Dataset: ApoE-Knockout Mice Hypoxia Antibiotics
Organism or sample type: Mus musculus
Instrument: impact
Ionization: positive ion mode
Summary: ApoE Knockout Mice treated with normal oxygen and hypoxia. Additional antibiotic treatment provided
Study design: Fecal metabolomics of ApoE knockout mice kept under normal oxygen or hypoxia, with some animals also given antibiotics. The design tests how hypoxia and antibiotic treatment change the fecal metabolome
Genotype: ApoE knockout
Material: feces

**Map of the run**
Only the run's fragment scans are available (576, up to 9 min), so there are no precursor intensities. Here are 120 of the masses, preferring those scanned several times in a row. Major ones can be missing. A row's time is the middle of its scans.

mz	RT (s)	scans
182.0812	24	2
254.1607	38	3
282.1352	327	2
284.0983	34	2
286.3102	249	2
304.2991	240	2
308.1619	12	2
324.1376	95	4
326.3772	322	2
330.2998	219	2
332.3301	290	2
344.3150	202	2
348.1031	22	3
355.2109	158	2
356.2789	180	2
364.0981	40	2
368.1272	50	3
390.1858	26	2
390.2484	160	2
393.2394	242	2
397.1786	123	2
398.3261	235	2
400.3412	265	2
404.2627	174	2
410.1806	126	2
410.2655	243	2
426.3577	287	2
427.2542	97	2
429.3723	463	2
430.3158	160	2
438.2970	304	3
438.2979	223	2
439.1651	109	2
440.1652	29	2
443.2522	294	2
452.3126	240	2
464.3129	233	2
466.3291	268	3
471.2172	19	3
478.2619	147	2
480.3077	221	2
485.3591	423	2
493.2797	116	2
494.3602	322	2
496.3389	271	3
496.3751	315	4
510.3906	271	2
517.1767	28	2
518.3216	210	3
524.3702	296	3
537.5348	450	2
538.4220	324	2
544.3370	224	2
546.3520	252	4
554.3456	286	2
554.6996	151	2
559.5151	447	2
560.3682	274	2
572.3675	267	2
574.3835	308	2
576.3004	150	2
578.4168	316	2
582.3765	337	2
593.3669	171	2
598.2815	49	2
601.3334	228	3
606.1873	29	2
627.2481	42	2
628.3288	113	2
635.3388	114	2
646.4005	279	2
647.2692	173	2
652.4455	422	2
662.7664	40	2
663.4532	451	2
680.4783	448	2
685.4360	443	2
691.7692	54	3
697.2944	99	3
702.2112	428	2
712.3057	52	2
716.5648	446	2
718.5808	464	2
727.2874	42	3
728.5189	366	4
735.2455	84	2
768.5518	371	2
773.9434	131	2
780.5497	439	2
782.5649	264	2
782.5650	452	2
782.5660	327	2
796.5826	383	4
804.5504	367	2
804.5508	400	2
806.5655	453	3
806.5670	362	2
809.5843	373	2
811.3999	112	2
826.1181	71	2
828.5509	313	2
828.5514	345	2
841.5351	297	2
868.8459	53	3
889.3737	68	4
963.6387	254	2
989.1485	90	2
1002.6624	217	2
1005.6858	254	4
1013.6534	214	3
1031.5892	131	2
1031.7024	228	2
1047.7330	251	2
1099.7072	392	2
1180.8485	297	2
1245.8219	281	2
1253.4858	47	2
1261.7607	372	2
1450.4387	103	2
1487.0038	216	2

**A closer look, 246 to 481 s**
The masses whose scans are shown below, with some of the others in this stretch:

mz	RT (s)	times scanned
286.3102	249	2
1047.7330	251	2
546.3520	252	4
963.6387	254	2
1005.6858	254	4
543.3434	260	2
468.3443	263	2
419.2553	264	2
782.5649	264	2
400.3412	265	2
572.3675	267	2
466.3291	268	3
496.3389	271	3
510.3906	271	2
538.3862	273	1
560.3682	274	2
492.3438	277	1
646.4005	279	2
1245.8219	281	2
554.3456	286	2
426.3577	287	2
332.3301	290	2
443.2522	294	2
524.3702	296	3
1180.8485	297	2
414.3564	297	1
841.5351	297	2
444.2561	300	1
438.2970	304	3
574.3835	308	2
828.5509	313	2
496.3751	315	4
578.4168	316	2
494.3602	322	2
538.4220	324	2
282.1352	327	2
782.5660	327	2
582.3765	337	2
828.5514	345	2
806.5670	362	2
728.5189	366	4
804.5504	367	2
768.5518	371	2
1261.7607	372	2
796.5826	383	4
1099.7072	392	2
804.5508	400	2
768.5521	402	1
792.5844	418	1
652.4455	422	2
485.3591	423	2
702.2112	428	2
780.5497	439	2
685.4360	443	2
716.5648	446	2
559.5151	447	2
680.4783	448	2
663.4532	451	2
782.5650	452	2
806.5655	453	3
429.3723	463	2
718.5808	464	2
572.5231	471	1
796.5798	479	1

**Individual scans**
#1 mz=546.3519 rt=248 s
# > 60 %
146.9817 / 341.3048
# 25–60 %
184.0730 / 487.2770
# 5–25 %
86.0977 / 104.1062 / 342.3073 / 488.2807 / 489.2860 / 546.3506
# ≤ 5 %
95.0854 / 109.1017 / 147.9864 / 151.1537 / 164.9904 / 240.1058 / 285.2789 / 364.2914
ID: Probably LPC 18:0, C26H54NO7P, as [M+Na]+.
Fragment ions: 546.3506 C26H54NNaO7P+ (precursor); 487.2770 C23H45NaO7P+ (C3H9N lost); 341.3048 C21H41O3+; 285.2789 C18H37O2+; 146.9817 C2H5NaO4P+; 104.1062 C5H14NO+; 95.0854 C7H11+

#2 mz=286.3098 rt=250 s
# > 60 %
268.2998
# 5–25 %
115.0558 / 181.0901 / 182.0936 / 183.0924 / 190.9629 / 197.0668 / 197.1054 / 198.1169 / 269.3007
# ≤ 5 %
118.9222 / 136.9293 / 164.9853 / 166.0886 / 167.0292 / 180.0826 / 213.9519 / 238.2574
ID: A weak lead: SPB 18:0;O, C18H39NO, [M+H]+. This scan alone may not settle the call.
Fragment ions: 268.2998 C18H38N+ (H2O lost)

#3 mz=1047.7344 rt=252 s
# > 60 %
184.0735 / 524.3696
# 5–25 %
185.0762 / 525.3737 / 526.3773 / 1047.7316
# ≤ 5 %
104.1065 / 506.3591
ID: Appears at about the same time as scan 1, and together they fit one molecule, C26H54NO7P, as [M+Na]+ there and [2M+H]+ here. So this ion is probably C52H109N2O14P2+.
Fragment ions: 184.0735 C5H15NO4P+; 104.1065 C5H14NO+

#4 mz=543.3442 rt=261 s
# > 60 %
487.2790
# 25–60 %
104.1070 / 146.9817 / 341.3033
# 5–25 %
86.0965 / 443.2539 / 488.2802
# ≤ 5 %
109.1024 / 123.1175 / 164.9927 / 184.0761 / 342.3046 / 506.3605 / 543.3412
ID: By mass alone: 104.1070 C5H14NO+, 86.0965 C5H12N+. Often a marker: 104.1070 (choline); isomers are possible.

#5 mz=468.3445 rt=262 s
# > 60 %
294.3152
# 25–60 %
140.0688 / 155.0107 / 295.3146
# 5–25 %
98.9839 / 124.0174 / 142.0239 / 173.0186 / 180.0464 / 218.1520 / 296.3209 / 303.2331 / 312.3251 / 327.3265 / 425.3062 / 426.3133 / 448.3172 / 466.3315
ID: Probably LPE O-18:0, C23H50NO6P, as [M+H]+.
Fragment ions: 327.3265 C21H43O2+; 312.3251 C20H42NO+; 294.3152 C20H40N+; 155.0107 C3H8O5P+; 98.9839 H4O4P+

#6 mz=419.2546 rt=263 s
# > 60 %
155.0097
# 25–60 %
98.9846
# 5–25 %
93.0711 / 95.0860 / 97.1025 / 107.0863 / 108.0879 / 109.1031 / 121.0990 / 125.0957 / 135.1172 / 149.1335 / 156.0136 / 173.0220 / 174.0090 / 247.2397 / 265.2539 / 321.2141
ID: The ion is C21H40O6P+.
Fragment ions: 155.0097 C3H8O5P+; 135.1172 C10H15+; 125.0957 C8H13O+; 107.0863 C8H11+; 98.9846 H4O4P+; 95.0860 C7H11+

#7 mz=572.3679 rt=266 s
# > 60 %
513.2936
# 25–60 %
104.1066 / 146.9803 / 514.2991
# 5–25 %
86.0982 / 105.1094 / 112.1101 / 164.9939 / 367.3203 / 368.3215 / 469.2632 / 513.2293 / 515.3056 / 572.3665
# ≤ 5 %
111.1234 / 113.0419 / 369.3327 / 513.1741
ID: A weak lead: LPC 20:1, C28H56NO7P, [M+Na]+. This scan alone may not settle the call.
Fragment ions: 572.3665 C28H56NNaO7P+ (precursor); 513.2936 C25H47NaO7P+ (C3H9N lost); 367.3203 C23H43O3+; 104.1066 C5H14NO+

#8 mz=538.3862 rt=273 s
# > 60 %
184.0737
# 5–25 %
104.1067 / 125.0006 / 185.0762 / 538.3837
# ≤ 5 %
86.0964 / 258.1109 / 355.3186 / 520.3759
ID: Fragments are those of a lysophosphatidylcholine. Mass fits LPC 19:0, C27H56NO7P, as [M+H]+. The spectrum gives chain length, not branching or attachment site.
Fragment ions: 538.3837 C27H57NO7P+ (precursor); 184.0737 C5H15NO4P+; 125.0006 C2H6O4P+; 104.1067 C5H14NO+

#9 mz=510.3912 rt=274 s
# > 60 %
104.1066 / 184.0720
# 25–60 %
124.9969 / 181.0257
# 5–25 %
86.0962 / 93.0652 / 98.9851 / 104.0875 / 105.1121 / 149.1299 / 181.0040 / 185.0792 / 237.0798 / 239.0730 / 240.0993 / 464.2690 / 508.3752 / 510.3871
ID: Likely formula C26H56NO6P ([M+H]+, ion C26H57NO6P+).

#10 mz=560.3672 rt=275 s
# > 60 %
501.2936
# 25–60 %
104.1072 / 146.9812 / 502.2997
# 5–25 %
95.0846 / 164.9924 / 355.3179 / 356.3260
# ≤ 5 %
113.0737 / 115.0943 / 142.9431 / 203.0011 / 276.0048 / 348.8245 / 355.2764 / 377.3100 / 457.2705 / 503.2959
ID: Appears at about the same time as scan 8, and the two masses fit one molecule, C27H56NO7P, as [M+H]+ there and [M+Na]+ here. A weak lead: LPC 19:0, C27H56NO7P, [M+Na]+.
Fragment ions: 501.2936 C24H47NaO7P+ (C3H9N lost); 164.9924 C2H7NaO5P+; 146.9812 C2H5NaO4P+; 104.1072 C5H14NO+; 95.0846 C7H11+

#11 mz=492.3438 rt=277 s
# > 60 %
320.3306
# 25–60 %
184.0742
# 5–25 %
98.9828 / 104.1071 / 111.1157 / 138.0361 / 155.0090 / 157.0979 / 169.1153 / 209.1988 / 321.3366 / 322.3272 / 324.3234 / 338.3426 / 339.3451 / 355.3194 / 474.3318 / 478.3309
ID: The ion is C25H51NO6P+.
Fragment ions: 478.3309 C24H49NO6P+ (CH2 lost); 474.3318 C25H49NO5P+ (H2O lost); 355.3194 C22H43O3+; 338.3426 C22H44NO+; 320.3306 C22H42N+; 104.1071 C5H14NO+

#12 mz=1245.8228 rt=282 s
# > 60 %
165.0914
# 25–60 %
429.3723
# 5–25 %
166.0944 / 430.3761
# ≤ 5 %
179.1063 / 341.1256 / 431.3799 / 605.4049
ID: Ion formula probably C70H117O18+. Likely class: Prenol lipids.
Fragment ions: 429.3723 C29H49O2+; 165.0914 C10H13O2+

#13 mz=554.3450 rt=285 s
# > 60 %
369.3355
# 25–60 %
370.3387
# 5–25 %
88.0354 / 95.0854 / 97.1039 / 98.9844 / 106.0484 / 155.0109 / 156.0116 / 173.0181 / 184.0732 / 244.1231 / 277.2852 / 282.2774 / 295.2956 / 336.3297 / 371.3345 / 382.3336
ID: A weak lead: LPS 20:0, C26H52NO9P, [M+H]+. This scan alone may not settle the call.
Fragment ions: 369.3355 C23H45O3+; 184.0732 C5H15NO4P+; 155.0109 C3H8O5P+; 98.9844 H4O4P+; 95.0854 C7H11+

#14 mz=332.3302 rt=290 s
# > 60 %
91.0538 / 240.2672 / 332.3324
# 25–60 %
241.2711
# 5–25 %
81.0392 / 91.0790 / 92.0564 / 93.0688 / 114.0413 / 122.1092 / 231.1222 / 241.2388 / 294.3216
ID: The ion is C23H42N+. This scan alone may not settle the call.

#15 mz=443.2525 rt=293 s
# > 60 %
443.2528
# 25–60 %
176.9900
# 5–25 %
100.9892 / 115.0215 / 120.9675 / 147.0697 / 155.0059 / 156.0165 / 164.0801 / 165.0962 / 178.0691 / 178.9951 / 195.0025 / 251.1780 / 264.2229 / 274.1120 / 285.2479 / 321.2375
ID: Ion formula probably C21H41NaO6P+. This scan alone may not settle the call.

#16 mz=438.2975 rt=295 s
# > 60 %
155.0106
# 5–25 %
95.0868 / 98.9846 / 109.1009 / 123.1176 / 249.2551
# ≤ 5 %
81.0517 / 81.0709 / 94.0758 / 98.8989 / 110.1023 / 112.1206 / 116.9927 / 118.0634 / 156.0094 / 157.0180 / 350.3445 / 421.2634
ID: Ion formula probably C21H45NO6P+.
Fragment ions: 155.0106 C3H8O5P+; 123.1176 C9H15+; 109.1009 C8H13+; 98.9846 H4O4P+

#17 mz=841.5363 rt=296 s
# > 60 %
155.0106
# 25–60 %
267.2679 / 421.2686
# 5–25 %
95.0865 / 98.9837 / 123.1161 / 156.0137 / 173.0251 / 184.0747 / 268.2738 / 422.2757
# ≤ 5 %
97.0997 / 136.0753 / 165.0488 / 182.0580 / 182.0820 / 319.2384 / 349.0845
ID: Ion formula probably C42H83O12P2+. Another ion of the same compound would help confirm this.
Fragment ions: 319.2384 C17H36O3P+; 267.2679 C18H35O+; 155.0106 C3H8O5P+; 123.1161 C9H15+; 98.9837 H4O4P+

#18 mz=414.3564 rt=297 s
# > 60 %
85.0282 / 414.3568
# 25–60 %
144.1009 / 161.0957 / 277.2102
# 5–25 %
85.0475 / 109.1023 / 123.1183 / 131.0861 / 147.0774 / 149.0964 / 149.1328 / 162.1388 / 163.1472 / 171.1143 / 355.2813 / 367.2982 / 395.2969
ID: The ion is C24H48NO4+. This scan alone may not settle the call.
Fragment ions: 414.3568 C24H48NO4+ (precursor); 163.1472 C12H19+; 161.0957 C11H13O+; 149.1328 C11H17+; 149.0964 C10H13O+; 144.1009 C7H14NO2+; 131.0861 C10H11+; 85.0282 C4H5O2+

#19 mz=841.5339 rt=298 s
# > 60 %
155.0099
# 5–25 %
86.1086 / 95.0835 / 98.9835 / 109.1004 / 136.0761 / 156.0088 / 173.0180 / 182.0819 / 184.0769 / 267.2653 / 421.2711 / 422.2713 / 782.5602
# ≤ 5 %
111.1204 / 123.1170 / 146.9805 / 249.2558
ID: By mass alone: 136.0761 C8H10NO+, 109.1004 C8H13+.

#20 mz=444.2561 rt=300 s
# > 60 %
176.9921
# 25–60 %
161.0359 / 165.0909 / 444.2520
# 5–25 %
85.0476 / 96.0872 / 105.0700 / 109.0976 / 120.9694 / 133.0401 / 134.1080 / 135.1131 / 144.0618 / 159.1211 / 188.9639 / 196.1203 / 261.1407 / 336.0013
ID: Ion formula probably C21H41NaO6P+. The selected precursor is its M+1 isotope peak.

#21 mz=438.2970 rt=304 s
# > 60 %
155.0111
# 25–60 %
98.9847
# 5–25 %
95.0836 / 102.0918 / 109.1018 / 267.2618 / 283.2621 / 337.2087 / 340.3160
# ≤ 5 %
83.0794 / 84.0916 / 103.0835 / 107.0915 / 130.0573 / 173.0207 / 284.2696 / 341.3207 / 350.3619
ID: The ion is C21H45NO6P+. This scan alone may not settle the call.
Fragment ions: 283.2621 C18H35O2+; 173.0207 C3H10O6P+; 155.0111 C3H8O5P+; 109.1018 C8H13+; 102.0918 C5H12NO+; 98.9847 H4O4P+

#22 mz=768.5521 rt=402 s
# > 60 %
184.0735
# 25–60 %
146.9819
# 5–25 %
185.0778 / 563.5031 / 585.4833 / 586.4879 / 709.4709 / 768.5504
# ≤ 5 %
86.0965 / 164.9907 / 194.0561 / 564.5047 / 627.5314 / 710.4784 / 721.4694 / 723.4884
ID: Ion formula probably C43H79NO8P+.
Fragment ions: 768.5504 C43H79NO8P+ (precursor); 563.5031 C36H67O4+; 184.0735 C5H15NO4P+

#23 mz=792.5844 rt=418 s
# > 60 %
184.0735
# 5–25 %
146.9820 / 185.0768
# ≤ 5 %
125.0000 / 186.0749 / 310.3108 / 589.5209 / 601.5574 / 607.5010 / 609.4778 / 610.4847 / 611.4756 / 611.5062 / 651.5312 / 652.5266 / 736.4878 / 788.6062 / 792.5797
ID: Likely formula C46H84NO8P ([M+H-H2O]+, ion C46H83NO7P+). Likely class: Glycerophospholipids.
Fragment ions: 184.0735 C5H15NO4P+

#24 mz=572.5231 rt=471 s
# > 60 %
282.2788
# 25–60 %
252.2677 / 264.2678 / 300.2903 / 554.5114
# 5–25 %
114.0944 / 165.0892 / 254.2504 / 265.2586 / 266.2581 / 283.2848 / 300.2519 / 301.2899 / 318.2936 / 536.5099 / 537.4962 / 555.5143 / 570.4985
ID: Likely formula C34H69NO5 ([M+H]+, ion C34H70NO5+).
Fragment ions: 554.5114 C34H68NO4+ (H2O lost); 301.2899 C22H37+; 300.2903 C18H38NO2+; 300.2519 C17H34NO3+; 282.2788 C18H36NO+; 264.2678 C18H34N+; 252.2677 C17H34N+

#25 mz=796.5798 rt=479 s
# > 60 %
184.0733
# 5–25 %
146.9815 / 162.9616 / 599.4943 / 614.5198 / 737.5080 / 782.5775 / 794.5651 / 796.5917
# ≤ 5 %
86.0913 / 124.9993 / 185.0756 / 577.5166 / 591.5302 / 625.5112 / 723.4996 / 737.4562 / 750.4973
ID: Ion formula probably C45H83NO8P+.
Fragment ions: 796.5917 C45H83NO8P+ (precursor); 737.5080 C42H74O8P+ (C3H9N lost); 577.5166 C37H69O4+; 184.0733 C5H15NO4P+

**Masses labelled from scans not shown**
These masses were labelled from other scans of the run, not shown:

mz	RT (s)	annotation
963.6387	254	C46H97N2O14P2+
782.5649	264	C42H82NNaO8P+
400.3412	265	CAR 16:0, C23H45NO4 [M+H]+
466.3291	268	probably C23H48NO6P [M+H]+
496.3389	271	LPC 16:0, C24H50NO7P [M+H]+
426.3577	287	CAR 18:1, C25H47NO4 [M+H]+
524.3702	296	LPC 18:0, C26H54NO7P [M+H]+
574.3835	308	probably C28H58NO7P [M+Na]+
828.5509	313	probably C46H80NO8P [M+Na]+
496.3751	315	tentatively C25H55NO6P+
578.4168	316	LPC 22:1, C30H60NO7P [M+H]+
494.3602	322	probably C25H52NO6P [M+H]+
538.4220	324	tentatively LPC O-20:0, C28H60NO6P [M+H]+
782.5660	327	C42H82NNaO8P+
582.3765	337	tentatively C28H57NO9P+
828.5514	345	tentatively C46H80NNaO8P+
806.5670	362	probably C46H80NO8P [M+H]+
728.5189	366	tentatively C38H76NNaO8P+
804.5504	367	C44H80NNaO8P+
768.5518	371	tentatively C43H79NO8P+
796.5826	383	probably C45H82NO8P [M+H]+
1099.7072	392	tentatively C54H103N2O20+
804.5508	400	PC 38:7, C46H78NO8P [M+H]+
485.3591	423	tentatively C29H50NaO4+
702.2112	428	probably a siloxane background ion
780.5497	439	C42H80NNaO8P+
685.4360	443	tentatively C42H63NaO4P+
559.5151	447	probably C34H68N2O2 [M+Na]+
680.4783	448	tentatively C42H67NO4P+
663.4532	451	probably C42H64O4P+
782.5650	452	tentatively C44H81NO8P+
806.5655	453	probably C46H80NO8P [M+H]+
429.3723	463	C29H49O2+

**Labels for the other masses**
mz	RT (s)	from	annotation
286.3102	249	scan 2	tentatively SPB 18:0;O, C18H39NO [M+H]+
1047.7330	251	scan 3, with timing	probably [2M+H]+ of the molecule that gives 546.3520 (likely LPC 18:0)
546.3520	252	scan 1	likely LPC 18:0, C26H54NO7P [M+Na]+
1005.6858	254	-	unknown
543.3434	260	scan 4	unknown
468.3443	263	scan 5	likely LPE O-18:0, C23H50NO6P [M+H]+
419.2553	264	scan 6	C21H40O6P+
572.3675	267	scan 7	tentatively LPC 20:1, C28H56NO7P [M+Na]+
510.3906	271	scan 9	probably C26H56NO6P [M+H]+
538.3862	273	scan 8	LPC 19:0, C27H56NO7P [M+H]+
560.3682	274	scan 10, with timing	probably [M+Na]+ of the molecule that gives 538.3862 (LPC 19:0)
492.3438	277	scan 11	C25H51NO6P+
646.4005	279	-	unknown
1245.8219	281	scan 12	tentatively C70H117O18+
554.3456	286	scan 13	tentatively LPS 20:0, C26H52NO9P [M+H]+
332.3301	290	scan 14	probably C23H42N+
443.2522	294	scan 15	tentatively C21H41NaO6P+
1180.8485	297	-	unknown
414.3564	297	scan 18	probably C24H48NO4+
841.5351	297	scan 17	tentatively C42H83O12P2+
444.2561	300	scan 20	perhaps an isotope peak of C21H41NaO6P+
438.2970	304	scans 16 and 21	tentatively C21H45NO6P+
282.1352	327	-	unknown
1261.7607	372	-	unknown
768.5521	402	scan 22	tentatively C43H79NO8P+
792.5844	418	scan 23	probably C46H84NO8P [M+H-H2O]+
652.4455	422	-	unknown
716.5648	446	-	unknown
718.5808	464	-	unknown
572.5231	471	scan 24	probably C34H69NO5 [M+H]+
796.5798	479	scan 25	tentatively C45H83NO8P+

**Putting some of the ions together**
- At 252 s, 2 masses probably come from one molecule, likely LPC 18:0 (C26H54NO7P): 546.3520 [M+Na]+ and 1047.7330 [2M+H]+.
- At 273 s, 2 masses probably come from one molecule, LPC 19:0 (C27H56NO7P): 538.3862 [M+H]+ and 560.3682 [M+Na]+.